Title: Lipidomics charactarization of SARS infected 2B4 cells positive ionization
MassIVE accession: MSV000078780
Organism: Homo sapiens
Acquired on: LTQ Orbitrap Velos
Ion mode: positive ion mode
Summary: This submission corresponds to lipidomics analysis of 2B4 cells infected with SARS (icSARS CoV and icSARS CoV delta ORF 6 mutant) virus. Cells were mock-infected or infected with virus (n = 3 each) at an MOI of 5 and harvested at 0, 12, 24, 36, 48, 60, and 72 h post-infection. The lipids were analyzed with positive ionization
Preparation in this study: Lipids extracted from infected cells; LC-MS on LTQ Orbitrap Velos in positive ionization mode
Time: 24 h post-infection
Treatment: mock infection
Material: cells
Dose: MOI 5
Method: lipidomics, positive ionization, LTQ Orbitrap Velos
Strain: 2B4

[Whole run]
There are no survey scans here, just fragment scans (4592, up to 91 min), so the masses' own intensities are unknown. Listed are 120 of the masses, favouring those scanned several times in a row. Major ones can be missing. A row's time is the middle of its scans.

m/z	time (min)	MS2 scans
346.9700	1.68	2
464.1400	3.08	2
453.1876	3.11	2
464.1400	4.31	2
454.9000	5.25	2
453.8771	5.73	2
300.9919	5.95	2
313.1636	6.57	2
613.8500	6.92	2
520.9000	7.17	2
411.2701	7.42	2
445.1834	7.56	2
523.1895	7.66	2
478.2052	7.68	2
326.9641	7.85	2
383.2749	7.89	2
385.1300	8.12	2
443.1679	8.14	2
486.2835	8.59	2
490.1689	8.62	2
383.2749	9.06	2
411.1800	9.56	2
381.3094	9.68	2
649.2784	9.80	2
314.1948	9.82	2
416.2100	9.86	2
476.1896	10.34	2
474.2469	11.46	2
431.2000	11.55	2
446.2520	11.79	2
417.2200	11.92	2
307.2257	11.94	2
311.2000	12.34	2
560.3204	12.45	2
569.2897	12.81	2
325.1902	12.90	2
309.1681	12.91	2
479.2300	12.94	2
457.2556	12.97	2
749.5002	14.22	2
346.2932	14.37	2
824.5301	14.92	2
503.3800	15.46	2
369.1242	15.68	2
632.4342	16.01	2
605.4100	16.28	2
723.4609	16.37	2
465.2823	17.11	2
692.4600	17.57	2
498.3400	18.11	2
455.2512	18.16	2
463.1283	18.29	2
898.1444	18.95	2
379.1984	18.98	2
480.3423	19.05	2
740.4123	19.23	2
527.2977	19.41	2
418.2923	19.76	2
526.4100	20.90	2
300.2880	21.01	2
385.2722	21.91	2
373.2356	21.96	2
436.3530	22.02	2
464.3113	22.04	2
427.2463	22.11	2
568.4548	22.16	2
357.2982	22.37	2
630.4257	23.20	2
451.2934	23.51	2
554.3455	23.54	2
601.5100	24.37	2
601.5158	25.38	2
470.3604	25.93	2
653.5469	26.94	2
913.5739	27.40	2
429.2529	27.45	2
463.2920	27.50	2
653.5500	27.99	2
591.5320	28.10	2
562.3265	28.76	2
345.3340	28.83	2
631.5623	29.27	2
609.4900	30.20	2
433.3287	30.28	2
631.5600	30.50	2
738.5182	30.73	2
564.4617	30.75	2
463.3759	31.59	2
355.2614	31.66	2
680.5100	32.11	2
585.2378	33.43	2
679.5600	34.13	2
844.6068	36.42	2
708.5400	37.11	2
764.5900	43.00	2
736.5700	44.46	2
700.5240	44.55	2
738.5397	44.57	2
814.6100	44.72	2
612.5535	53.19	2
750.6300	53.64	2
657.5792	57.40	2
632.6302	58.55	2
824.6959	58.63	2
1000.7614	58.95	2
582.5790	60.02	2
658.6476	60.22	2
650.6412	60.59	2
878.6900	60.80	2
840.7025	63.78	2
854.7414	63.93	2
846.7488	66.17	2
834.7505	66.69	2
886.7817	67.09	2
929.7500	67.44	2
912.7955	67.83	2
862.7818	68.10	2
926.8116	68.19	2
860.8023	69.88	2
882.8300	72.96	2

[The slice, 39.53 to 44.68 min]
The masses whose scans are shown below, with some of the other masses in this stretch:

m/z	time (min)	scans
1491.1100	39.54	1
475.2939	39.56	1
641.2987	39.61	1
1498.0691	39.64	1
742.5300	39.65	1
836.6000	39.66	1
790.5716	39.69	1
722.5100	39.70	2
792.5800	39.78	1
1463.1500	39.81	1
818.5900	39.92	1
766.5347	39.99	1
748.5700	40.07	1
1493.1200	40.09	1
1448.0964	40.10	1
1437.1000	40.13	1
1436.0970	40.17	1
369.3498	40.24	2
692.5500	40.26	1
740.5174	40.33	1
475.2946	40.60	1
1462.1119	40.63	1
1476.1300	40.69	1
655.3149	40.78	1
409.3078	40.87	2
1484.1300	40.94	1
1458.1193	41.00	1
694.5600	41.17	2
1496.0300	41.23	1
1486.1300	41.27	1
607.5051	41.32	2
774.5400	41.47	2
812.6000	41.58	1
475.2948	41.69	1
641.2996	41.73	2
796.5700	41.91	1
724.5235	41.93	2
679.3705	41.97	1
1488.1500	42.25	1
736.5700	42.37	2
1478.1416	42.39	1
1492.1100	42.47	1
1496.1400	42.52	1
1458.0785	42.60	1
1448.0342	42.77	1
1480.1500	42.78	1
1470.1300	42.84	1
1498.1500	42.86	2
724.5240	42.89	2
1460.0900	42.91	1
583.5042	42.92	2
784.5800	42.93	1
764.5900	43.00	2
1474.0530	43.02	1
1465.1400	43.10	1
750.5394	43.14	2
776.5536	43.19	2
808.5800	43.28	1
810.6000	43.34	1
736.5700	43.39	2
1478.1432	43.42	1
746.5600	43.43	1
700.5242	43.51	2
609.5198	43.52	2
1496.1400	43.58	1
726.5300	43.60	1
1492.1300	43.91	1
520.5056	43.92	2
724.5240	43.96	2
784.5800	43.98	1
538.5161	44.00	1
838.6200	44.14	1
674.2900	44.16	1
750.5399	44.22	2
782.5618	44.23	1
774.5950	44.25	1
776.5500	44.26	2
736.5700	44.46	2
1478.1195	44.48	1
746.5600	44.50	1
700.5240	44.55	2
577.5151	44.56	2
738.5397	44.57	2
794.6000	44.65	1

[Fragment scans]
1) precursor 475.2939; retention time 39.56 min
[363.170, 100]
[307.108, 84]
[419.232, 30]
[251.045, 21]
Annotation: Likely formula C28H43O4P ([M+H]+, ion C28H44O4P+). Class: Organic phosphoric acids and derivatives.
Annotated peaks: 251.045 C12H12O4P+; 307.108 C16H20O4P+; 363.170 C20H28O4P+; 419.232 C24H36O4P+ (C4H8 lost)
Possible structures for C28H43O4P [M+H]+ (probability): bis(2,4-ditert-butylphenyl) hydrogen phosphate, CC(C)(C)c1ccc(OP(=O)(O)Oc2ccc(C(C)(C)C)cc2C(C)(C)C)c(C(C)(C)C)c1, p=36%; other, p=64%

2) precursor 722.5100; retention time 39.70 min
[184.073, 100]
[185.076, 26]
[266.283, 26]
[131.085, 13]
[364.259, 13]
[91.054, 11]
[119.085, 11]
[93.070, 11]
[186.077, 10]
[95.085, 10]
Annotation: Composition C41H73NO7P+; not identified further. Class: Glycerophospholipids.
Annotated peaks: 91.054 C7H7+; 93.070 C7H9+; 95.085 C7H11+; 119.085 C9H11+; 131.085 C10H11+; 184.073 C5H15NO4P+; 266.283 C18H36N+; 364.259 C18H39NO4P+

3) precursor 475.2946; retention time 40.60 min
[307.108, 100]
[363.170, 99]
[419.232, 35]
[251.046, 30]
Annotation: Likely formula C28H43O4P ([M+H]+, ion C28H44O4P+). Class: Organic phosphoric acids and derivatives.
Annotated peaks: 251.046 C12H12O4P+; 307.108 C16H20O4P+; 363.170 C20H28O4P+; 419.232 C24H36O4P+ (C4H8 lost)
Possible structures for C28H43O4P [M+H]+ (probability): bis(2,4-ditert-butylphenyl) hydrogen phosphate, CC(C)(C)c1ccc(OP(=O)(O)Oc2ccc(C(C)(C)C)cc2C(C)(C)C)c(C(C)(C)C)c1, p=36%; other, p=64%

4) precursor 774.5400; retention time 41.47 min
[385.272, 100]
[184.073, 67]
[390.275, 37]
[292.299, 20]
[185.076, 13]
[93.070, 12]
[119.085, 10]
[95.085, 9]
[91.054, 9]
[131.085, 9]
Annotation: Composition C45H77NO7P+; not identified further.
Annotated peaks: 91.054 C7H7+; 93.070 C7H9+; 95.085 C7H11+; 119.085 C9H11+; 131.085 C10H11+; 184.073 C5H15NO4P+; 292.299 C20H38N+; 385.272 C25H37O3+; 390.275 C20H41NO4P+

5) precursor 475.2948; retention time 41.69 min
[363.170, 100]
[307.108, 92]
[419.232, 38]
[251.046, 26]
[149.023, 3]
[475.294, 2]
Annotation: Likely formula C28H43O4P ([M+H]+, ion C28H44O4P+). Class: Organic phosphoric acids and derivatives.
Annotated peaks: 251.046 C12H12O4P+; 307.108 C16H20O4P+; 363.170 C20H28O4P+; 419.232 C24H36O4P+ (C4H8 lost); 475.294 C28H44O4P+ precursor
Possible structures for C28H43O4P [M+H]+ (probability): bis(2,4-ditert-butylphenyl) hydrogen phosphate, CC(C)(C)c1ccc(OP(=O)(O)Oc2ccc(C(C)(C)C)cc2C(C)(C)C)c(C(C)(C)C)c1, p=36%; other, p=64%

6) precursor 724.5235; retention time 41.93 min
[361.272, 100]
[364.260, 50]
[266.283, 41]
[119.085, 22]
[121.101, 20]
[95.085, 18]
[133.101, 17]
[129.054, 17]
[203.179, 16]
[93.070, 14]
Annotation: Composition C41H75NO7P+; not identified further. Class: Glycerophospholipids.
Annotated peaks: 93.070 C7H9+; 95.085 C7H11+; 119.085 C9H11+; 121.101 C9H13+; 129.054 C6H9O3+; 133.101 C10H13+; 203.179 C15H23+; 266.283 C18H36N+; 361.272 C23H37O3+; 364.260 C18H39NO4P+

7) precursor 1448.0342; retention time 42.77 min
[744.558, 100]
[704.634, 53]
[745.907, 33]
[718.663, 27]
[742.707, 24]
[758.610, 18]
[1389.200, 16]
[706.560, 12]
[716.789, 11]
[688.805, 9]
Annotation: Best ion formula, uncertain: C82H149N2O14P2+. This ion alone may not settle the call. Much of the strong signal is not assigned to this ion.

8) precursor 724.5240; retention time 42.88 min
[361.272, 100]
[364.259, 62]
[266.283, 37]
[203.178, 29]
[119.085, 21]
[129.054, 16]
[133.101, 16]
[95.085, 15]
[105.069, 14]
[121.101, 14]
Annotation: Composition C41H75NO7P+; not identified further. Class: Glycerophospholipids.
Annotated peaks: 95.085 C7H11+; 105.069 C8H9+; 119.085 C9H11+; 121.101 C9H13+; 129.054 C6H9O3+; 133.101 C10H13+; 203.178 C15H23+; 266.283 C18H36N+; 361.272 C23H37O3+; 364.259 C18H39NO4P+

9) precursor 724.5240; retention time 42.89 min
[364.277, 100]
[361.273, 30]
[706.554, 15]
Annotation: Best ion formula, uncertain: C41H75NO7P+. This scan alone may not settle the call.

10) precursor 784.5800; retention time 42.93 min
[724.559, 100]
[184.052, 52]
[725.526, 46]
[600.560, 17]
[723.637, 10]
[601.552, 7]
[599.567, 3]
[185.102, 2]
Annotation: Likely formula C44H82NO8P ([M+H]+, ion C44H83NO8P+). This scan alone may not settle the call.
Annotated peaks: 601.552 C40H73O3+; 724.559 C42H79NO6P+ (C2H4O2 lost)

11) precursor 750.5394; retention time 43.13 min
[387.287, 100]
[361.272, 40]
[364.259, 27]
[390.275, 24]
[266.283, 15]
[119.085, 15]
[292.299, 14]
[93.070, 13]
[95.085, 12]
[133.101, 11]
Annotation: Composition C43H77NO7P+; not identified further. Class: Glycerophospholipids.
Annotated peaks: 93.070 C7H9+; 95.085 C7H11+; 119.085 C9H11+; 133.101 C10H13+; 266.283 C18H36N+; 292.299 C20H38N+; 361.272 C23H37O3+; 364.259 C18H39NO4P+; 387.287 C25H39O3+; 390.275 C20H41NO4P+

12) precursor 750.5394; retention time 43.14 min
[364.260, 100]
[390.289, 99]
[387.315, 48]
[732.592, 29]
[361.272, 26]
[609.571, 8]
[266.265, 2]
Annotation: Composition C43H77NO7P+; not identified further. This scan alone may not settle the call.
Annotated peaks: 361.272 C23H37O3+; 364.260 C18H39NO4P+

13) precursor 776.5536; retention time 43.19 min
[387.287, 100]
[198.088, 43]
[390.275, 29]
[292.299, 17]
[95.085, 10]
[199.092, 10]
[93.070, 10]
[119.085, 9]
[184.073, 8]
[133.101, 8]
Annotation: Composition C45H79NO7P+; not identified further. Class: Glycerophospholipids.
Annotated peaks: 93.070 C7H9+; 95.085 C7H11+; 119.085 C9H11+; 133.101 C10H13+; 184.073 C5H15NO4P+; 198.088 C6H17NO4P+; 292.299 C20H38N+; 387.287 C25H39O3+; 390.275 C20H41NO4P+

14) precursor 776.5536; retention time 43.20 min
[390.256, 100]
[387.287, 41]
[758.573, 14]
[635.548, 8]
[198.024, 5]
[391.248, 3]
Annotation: Composition C45H79NO7P+; not identified further. This scan alone may not settle the call.

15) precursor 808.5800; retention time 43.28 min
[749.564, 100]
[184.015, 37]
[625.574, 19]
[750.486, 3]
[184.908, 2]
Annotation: Likely formula C44H84NO8P ([M+Na]+, ion C44H84NNaO8P+). This scan alone may not settle the call.
Annotated peaks: 625.574 C39H77O5+

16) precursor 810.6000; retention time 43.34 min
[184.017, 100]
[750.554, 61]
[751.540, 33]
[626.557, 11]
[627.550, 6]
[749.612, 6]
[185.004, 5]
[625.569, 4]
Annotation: Best ion formula, uncertain: C46H85NO8P+. This scan alone may not settle the call.

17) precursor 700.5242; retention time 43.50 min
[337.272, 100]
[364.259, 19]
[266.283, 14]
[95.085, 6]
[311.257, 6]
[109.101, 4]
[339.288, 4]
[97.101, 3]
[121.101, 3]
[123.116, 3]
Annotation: [M+H]+ of PE O-34:3, C39H74NO7P; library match, given at the level the spectrum supports.
Annotated peaks: 95.085 C7H11+; 97.101 C7H13+; 109.101 C8H13+; 121.101 C9H13+; 123.116 C9H15+; 266.283 C18H36N+; 337.272 C21H37O3+; 364.259 C18H39NO4P+

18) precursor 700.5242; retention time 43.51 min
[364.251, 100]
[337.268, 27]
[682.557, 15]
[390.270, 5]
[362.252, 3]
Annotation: Best ion formula, uncertain: C39H75NO7P+. This scan alone may not settle the call.

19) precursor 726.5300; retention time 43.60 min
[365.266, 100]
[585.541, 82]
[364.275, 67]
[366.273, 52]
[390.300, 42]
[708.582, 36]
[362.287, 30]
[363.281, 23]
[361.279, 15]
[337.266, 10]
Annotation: Best ion formula, uncertain: C41H75NO7P+. What was isolated is the M+2 isotope of that ion.

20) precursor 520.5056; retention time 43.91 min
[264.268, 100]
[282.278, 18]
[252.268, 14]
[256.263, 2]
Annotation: Tentatively the lipid Cer 34:1;O2 (C34H67NO3, [M+H-H2O]+).
Annotated peaks: 252.268 C17H34N+; 264.268 C18H34N+; 282.278 C18H36NO+

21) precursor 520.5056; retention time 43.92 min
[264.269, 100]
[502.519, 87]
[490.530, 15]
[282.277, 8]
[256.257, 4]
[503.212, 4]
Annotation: ceramide; Cer 18:1;O2/16:0; C34H67NO3; [M+H-H2O]+. Double-bond positions are not determined.
Annotated peaks: 264.269 C18H34N+; 282.277 C18H36NO+

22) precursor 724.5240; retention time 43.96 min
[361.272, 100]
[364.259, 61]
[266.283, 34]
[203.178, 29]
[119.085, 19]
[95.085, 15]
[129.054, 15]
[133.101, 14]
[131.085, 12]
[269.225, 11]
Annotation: Composition C41H75NO7P+; not identified further.
Annotated peaks: 95.085 C7H11+; 119.085 C9H11+; 129.054 C6H9O3+; 131.085 C10H11+; 133.101 C10H13+; 203.178 C15H23+; 266.283 C18H36N+; 269.225 C20H29+; 361.272 C23H37O3+; 364.259 C18H39NO4P+

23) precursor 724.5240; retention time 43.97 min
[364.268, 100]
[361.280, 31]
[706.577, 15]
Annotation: Best ion formula, uncertain: C41H75NO7P+.

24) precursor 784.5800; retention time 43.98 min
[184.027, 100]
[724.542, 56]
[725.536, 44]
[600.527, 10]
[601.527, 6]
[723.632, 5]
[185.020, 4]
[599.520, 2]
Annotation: Best ion formula, uncertain: C44H83NO8P+.

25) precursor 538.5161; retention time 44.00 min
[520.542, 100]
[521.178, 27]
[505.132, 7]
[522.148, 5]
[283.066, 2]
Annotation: Composition C34H68NO3+; not identified further. This scan alone may not settle the call. Much of the strong signal is not assigned to this ion.

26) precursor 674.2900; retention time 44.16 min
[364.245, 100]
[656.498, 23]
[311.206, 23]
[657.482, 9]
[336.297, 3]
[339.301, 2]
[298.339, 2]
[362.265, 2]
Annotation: Candidate ion formulas, none certain: C36H45NNaO10+ 0.36. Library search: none.

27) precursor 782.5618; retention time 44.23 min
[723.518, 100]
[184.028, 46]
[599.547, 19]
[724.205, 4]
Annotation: Best ion formula, uncertain: C42H82NNaO8P+. Class: Glycerophospholipids. This scan alone may not settle the call.

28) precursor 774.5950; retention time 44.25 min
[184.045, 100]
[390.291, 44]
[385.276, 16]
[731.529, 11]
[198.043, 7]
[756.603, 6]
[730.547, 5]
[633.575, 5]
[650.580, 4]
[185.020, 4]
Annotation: Best ion formula, uncertain: C43H85NO8P+. This scan alone may not settle the call.

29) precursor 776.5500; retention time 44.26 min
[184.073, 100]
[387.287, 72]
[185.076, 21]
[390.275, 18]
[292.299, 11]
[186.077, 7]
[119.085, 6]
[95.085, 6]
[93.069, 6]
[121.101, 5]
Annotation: Composition C45H79NO7P+; not identified further. Class: Glycerophospholipids.
Annotated peaks: 93.069 C7H9+; 95.085 C7H11+; 119.085 C9H11+; 121.101 C9H13+; 184.073 C5H15NO4P+; 292.299 C20H38N+; 387.287 C25H39O3+; 390.275 C20H41NO4P+

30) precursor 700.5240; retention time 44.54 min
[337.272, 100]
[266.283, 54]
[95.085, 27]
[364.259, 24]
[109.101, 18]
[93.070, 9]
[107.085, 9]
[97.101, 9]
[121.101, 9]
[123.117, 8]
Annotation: PE O-34:3, C39H74NO7P, [M+H]+ (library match). Sum composition; the individual chains are not resolved.
Annotated peaks: 93.070 C7H9+; 95.085 C7H11+; 97.101 C7H13+; 107.085 C8H11+; 109.101 C8H13+; 121.101 C9H13+; 123.117 C9H15+; 266.283 C18H36N+; 337.272 C21H37O3+; 364.259 C18H39NO4P+

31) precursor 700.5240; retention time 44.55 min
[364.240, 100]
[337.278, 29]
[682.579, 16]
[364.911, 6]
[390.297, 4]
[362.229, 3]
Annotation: Composition C39H75NO7P+; not identified further. This scan alone may not settle the call.

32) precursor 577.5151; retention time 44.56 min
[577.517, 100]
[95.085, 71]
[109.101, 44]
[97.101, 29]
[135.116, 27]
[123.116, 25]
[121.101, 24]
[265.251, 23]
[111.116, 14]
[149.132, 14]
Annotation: Composition C37H69O4+; not identified further. Class: Glycerolipids.
Annotated peaks: 95.085 C7H11+; 97.101 C7H13+; 109.101 C8H13+; 111.116 C8H15+; 121.101 C9H13+; 123.116 C9H15+; 135.116 C10H15+; 149.132 C11H17+; 265.251 C18H33O+; 577.517 C37H69O4+ precursor

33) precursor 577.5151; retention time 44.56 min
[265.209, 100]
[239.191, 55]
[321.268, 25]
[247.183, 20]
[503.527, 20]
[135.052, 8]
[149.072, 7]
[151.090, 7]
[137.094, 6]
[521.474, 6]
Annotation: Composition C37H69O4+; not identified further. This scan alone may not settle the call. Much of the strong signal is not assigned to this ion.

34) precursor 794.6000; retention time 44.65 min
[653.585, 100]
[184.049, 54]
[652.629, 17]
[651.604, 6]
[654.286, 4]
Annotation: Best ion formula, uncertain: C46H85NO7P+. This scan alone may not settle the call.
Annotated peaks: 651.604 C45H79O2+; 653.585 C44H77O3+

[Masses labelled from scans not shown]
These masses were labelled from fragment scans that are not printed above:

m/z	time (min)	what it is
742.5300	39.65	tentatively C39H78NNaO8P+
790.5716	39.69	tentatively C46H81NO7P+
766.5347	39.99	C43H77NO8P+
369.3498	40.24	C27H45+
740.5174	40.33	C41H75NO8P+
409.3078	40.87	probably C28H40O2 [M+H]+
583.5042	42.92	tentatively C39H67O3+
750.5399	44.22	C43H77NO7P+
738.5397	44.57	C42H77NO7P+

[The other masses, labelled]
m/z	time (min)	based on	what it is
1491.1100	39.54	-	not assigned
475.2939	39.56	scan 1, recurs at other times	probably C28H43O4P [M+H]+ (perhaps background, or a peak's tail)
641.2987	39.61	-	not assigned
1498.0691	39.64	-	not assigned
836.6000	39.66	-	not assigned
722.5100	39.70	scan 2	C41H73NO7P+
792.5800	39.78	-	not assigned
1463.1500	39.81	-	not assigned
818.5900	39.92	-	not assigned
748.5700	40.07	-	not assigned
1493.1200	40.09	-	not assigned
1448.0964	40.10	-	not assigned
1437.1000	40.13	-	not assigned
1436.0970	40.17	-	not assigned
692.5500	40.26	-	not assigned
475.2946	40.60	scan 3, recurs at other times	probably C28H43O4P [M+H]+ (perhaps background, or a peak's tail)
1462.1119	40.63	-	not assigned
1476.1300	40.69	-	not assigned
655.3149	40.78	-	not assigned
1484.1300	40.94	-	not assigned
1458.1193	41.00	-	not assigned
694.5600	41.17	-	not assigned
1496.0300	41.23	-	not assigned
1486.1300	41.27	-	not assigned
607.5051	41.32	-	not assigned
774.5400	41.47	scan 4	C45H77NO7P+
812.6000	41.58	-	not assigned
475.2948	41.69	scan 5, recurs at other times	probably C28H43O4P [M+H]+ (perhaps background, or a peak's tail)
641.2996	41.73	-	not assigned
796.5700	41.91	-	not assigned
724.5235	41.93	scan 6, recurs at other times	C41H75NO7P+ (perhaps background, or a peak's tail)
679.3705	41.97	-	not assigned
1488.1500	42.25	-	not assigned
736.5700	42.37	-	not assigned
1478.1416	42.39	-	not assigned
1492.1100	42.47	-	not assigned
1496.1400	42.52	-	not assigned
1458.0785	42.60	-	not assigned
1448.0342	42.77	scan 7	tentatively C82H149N2O14P2+ (the spectrum may be mixed)
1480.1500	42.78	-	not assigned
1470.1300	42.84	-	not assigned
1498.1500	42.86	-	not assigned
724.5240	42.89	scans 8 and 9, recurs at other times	C41H75NO7P+ (perhaps background, or a peak's tail)
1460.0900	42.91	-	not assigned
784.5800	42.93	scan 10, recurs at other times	probably C44H82NO8P [M+H]+ (perhaps background, or a peak's tail)
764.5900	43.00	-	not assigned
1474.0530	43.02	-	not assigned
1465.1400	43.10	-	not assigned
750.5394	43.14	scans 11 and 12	C43H77NO7P+
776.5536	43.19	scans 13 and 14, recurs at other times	C45H79NO7P+ (perhaps background, or a peak's tail)
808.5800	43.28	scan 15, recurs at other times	probably C44H84NO8P [M+Na]+ (perhaps background, or a peak's tail)
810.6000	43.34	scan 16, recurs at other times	tentatively C46H85NO8P+ (perhaps background, or a peak's tail)
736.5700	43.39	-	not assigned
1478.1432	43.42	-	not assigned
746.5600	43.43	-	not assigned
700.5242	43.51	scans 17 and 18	putatively PE O-34:3, C39H74NO7P [M+H]+
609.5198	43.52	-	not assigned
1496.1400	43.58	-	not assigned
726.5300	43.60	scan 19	perhaps an isotope peak of C41H75NO7P+
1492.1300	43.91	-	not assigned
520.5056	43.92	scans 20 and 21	Cer 18:1;O2/16:0, C34H67NO3 [M+H-H2O]+
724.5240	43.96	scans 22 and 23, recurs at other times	C41H75NO7P+ (perhaps background, or a peak's tail)
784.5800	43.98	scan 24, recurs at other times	tentatively C44H83NO8P+ (perhaps background, or a peak's tail)
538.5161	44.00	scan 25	probably C34H68NO3+ (the spectrum may be mixed)
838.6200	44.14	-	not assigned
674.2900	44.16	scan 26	not assigned
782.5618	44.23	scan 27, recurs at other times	tentatively C42H82NNaO8P+ (perhaps background, or a peak's tail)
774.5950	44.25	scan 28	tentatively C43H85NO8P+
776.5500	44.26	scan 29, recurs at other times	C45H79NO7P+ (perhaps background, or a peak's tail)
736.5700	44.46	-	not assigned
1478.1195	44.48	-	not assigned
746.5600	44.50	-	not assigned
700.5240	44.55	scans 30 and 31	putatively PE O-34:3, C39H74NO7P [M+H]+
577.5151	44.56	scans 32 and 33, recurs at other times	C37H69O4+ (perhaps background, or a peak's tail)
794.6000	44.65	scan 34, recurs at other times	tentatively C46H85NO7P+ (perhaps background, or a peak's tail)